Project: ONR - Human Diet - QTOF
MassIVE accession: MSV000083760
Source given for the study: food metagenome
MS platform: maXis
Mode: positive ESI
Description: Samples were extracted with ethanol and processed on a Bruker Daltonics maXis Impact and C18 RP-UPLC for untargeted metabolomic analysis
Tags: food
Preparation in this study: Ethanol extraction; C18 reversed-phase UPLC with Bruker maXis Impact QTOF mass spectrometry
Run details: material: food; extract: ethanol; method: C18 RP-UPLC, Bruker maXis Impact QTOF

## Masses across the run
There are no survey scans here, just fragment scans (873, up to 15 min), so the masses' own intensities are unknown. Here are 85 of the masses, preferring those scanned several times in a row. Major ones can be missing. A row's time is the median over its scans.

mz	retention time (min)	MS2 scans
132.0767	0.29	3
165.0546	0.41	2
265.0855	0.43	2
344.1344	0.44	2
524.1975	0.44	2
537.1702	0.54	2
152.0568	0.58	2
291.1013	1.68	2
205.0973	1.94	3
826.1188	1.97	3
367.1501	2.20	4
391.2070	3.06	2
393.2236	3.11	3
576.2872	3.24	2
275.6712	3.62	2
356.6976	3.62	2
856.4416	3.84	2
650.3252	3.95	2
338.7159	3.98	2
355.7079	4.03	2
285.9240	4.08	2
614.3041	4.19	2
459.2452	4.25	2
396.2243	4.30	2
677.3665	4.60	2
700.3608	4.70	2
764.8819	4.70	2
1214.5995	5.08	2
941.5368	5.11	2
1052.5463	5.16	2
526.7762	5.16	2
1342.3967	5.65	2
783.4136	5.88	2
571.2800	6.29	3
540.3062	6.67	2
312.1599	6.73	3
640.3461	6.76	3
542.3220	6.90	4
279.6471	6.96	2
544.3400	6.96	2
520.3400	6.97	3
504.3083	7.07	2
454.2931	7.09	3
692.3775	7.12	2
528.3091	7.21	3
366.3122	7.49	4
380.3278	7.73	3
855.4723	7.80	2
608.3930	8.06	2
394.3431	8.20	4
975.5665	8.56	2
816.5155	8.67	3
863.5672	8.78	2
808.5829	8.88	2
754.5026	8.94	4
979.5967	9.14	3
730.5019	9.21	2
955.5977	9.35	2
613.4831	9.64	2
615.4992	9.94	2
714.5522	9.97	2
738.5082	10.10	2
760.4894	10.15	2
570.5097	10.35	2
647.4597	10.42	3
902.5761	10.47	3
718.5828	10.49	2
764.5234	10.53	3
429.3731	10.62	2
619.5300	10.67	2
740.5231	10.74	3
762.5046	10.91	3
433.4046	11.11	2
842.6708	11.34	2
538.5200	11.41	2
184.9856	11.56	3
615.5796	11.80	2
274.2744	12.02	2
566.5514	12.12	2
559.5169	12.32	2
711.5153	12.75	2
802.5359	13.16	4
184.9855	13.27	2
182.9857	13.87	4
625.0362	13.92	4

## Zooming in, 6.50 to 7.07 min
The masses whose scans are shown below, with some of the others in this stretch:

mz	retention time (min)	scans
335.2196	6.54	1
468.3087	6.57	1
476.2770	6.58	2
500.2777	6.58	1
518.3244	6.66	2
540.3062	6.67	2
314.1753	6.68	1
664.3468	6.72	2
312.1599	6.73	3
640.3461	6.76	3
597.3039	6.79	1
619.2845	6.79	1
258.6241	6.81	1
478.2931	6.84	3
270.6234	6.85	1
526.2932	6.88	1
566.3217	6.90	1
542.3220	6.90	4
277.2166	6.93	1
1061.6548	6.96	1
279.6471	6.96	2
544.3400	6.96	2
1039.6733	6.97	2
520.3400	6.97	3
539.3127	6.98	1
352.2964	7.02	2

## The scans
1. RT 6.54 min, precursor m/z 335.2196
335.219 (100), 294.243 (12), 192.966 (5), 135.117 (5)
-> Best ion formula, uncertain: C18H32NaO4+.

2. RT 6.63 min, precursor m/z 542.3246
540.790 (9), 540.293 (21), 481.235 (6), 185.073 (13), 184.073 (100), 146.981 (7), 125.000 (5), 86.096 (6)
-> Fragments: 184.073 C5H15NO4P+, 125.000 C2H6O4P+, 86.096 C5H12N+. Probably LPC 20:5, C28H48NO7P, as [M+H]+. Confidence 0.82.

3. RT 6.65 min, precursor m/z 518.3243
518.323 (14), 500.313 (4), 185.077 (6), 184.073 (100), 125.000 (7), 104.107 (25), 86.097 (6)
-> Fragments: 184.073 C5H15NO4P+, 125.000 C2H6O4P+, 104.107 C5H14NO+, 86.097 C5H12N+. Level 3: LPC 18:3 | C26H48NO7P | [M+H]+.

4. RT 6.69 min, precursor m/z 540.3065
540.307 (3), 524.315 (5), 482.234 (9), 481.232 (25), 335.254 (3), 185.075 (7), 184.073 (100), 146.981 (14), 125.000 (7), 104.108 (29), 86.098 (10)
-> Appears at about the same time as scan 3, and together they fit one molecule, C26H48NO7P, as [M+H]+ there and [M+Na]+ here. So this ion is probably C26H48NNaO7P+.

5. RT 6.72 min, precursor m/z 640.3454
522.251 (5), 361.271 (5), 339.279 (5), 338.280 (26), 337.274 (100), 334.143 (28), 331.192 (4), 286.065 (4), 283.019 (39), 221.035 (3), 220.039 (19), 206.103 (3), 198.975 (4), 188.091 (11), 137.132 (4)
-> [M+H]+ of C29H54NO12P; a weak lead is CCCCCC=CCC=CCCCCCCCC(=O)OCC(O)COP(=O)(O)OCCNCC1(O)OCC(O)C(O)C1O or something close to it. This scan alone may not settle the call. Confidence 0.50.
Possible structures for C29H54NO12P [M+H]+ (probability):
36% CCCCCC=CCC=CCCCCCCCC(=O)OCC(O)COP(=O)(O)OCCNCC1(O)OCC(O)C(O)C1O
22% CCCCCC=CCC=CCCCCCCCC(=O)OC(CO)COP(=O)(O)OCCNCC1(O)OCC(O)C(O)C1O
5% Hexosyl LPE 18:2, CCCCCC=CCC=CCCCCCCCC(=O)OC(CO)COP(=O)(O)OCCNC1OC(CO)C(O)C(O)C1O
37% something else

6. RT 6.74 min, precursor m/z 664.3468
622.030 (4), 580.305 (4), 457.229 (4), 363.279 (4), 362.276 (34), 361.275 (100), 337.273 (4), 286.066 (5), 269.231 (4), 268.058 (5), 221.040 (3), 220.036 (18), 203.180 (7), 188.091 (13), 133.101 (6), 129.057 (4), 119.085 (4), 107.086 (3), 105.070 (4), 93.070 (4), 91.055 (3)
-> Fragment formulas: 361.275 C23H37O3+, 268.058 C8H15NO7P+, 220.036 C7H11NO5P+, 203.180 C15H23+, 188.091 C8H14NO4+, 133.101 C10H13+. Ion C31H55NO12P+, likely [M+H]+ of C31H54NO12P; structure open. Confidence 0.87.
Possible structures for C31H54NO12P [M+H]+ (probability):
15% CCCCCC=CCC=CCC=CCC=CCCCC(=O)OC(CO)COP(=O)(O)OCCNCC1(O)OCC(O)C(O)C1O (in silico)
6% CCCCCC=CCC=CCC=CCC=CCCCC(=O)OCC(O)COP(=O)(O)OCCNCC1(O)OCC(O)C(O)C1O (in silico)
79% something else

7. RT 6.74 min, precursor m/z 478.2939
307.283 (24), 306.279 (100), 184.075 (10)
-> [M+H]+ of C23H44NO7P; a weak lead is GP-NAE 18:2, CCCCCC=CCC=CCCCCCCCC(=O)NCCOP(=O)(O)OCC(O)CO or something close to it. Confidence 0.58. Likely class: Glycerophospholipids.

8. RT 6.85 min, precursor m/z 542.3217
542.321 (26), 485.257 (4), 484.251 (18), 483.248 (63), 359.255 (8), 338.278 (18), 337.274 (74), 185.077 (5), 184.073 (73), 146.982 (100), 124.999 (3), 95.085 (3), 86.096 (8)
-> Neutral losses: C3H9N to 483.248. Peaks explained: 483.248 C23H41NaO7P+, 359.255 C21H36NaO3+, 337.274 C21H37O3+, 146.982 C2H5NaO4P+, 86.096 C5H12N+. Ion C26H50NNaO7P+, likely [M+Na]+ of C26H50NO7P; structure open. Confidence 0.84. Likely class: Glycerophospholipids.

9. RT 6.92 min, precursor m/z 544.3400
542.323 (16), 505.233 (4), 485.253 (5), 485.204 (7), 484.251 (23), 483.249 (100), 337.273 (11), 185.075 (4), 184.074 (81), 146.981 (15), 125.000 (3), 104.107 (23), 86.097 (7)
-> Fragment formulas: 184.074 C5H15NO4P+, 104.107 C5H14NO+. The ion is C28H51NO7P+.

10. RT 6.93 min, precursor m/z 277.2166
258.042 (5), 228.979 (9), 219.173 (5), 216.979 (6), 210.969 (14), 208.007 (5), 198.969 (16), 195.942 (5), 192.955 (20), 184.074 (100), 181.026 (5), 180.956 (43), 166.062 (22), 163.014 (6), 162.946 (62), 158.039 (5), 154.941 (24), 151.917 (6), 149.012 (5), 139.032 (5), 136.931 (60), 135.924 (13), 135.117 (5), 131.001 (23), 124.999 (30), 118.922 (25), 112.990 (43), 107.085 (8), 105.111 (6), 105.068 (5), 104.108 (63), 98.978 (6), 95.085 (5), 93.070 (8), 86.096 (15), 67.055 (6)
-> Low-mass fragments fit 107.085 C8H11+, 95.085 C7H11+, 93.070 C7H9+, 86.096 C5H12N+. Formula: undetermined. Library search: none.

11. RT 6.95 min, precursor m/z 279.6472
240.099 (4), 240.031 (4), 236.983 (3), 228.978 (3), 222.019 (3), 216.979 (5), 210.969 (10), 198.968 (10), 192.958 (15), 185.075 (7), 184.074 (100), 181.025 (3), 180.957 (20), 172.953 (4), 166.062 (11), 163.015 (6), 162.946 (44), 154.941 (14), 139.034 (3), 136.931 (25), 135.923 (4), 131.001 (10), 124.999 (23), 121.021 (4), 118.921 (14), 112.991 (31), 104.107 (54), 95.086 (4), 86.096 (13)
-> Formula: undetermined. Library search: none.

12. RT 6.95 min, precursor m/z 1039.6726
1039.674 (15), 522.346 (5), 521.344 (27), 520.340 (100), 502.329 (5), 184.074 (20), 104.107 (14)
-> Elutes with scan 8, and together they fit one molecule, C26H50NO7P, as [M+Na]+ there and [2M+H]+ here. The ion is then C52H101N2O14P2+.

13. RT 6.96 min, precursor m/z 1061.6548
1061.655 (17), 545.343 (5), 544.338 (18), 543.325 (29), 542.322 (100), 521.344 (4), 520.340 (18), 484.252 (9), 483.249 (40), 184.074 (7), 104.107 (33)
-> Comes out with scan 8, and the two masses fit one molecule, C26H50NO7P, as [M+Na]+ there and [2M+Na]+ here. That would make the ion C52H100N2NaO14P2+.

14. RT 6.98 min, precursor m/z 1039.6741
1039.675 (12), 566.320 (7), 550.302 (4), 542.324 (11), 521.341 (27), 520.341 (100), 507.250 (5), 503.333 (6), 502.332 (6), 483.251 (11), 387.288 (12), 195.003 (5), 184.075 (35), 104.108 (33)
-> Appears at about the same time as scan 8, and together they fit one molecule, C26H50NO7P, as [M+Na]+ there and [2M+H]+ here. That would make the ion C52H101N2O14P2+.

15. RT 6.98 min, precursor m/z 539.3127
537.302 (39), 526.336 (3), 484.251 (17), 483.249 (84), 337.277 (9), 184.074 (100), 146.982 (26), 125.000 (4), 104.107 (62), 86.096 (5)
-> Neutral losses: C4H8 to 483.249. Low-mass fragments fit 104.107 C5H14NO+. Formula: undetermined. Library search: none.

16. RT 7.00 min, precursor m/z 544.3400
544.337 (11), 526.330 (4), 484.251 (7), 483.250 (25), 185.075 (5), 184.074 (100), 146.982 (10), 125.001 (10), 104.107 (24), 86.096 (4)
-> Fragment formulas: 526.330 C28H49NO6P+, 184.074 C5H15NO4P+, 104.107 C5H14NO+. Probably LPC 20:4, C28H50NO7P, as [M+H]+. Confidence 0.73.

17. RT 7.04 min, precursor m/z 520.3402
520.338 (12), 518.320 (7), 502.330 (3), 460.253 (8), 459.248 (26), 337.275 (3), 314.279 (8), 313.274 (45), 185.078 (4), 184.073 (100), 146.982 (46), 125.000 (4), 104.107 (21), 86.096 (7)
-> Elutes with scan 8, and together they fit one molecule, C26H50NO7P, as [M+Na]+ there and [M+H]+ here. Peaks explained: 313.274 C19H37O3+, 184.073 C5H15NO4P+, 125.000 C2H6O4P+, 104.107 C5H14NO+, 86.096 C5H12N+. Tentatively the lipid LPC 18:2 (C26H50NO7P, [M+H]+). Confidence 0.54.

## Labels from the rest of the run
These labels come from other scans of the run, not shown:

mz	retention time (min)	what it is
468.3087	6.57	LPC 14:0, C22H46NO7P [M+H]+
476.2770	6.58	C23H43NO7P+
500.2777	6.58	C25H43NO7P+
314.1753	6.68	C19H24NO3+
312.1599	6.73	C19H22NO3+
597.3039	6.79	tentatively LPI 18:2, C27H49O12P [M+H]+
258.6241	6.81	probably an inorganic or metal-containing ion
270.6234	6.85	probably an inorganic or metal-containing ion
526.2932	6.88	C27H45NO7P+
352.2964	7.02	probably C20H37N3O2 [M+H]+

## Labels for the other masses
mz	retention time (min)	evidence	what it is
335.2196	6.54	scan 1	tentatively C18H32NaO4+
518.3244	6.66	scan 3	LPC 18:3, C26H48NO7P [M+H]+
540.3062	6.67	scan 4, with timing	probably [M+Na]+ of the molecule that gives 518.3244 (LPC 18:3)
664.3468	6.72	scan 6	probably C31H54NO12P [M+H]+
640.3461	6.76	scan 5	tentatively CCCCCC=CCC=CCCCCCCCC(=O)OCC(O)COP(=O)(O)OCCNCC1(O)OCC(O)C(O)C1O or an isomer, C29H54NO12P [M+H]+
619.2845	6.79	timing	probably [M+Na]+ of the molecule that gives 597.3039 (tentatively LPI 18:2)
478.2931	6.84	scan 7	tentatively GP-NAE 18:2 or an isomer, C23H44NO7P [M+H]+
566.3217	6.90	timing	probably [M+Na]+ of the molecule that gives 544.3400 (likely LPC 20:4)
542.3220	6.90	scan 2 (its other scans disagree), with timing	likely LPC 20:5, C28H48NO7P [M+H]+, though it may just be [M+Na]+ of the molecule that gives 520.3400 (tentatively LPC 18:2)
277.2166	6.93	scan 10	no label
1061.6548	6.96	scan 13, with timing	probably [2M+Na]+ of the molecule that gives 520.3400 (tentatively LPC 18:2)
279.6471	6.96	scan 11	no label
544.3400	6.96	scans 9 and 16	likely LPC 20:4, C28H50NO7P [M+H]+
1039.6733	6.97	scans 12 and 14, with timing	probably [2M+H]+ of the molecule that gives 520.3400 (tentatively LPC 18:2)
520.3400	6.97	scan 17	tentatively LPC 18:2, C26H50NO7P [M+H]+
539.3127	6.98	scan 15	no label

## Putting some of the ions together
- At 6.66 min, 2 masses probably come from one molecule, LPC 18:3 (C26H48NO7P): 518.3244 [M+H]+ and 540.3062 [M+Na]+.
- At 6.79 min, 2 masses probably come from one molecule, tentatively LPI 18:2 (C27H49O12P): 597.3039 [M+H]+ and 619.2845 [M+Na]+.
- At 6.96 min, 2 masses probably come from one molecule, likely LPC 20:4 (C28H50NO7P): 544.3400 [M+H]+ and 566.3217 [M+Na]+.
- At 6.97 min, 3 masses probably come from one molecule, tentatively LPC 18:2 (C26H50NO7P): 520.3400 [M+H]+, 1039.6733 [2M+H]+ and 1061.6548 [2M+Na]+.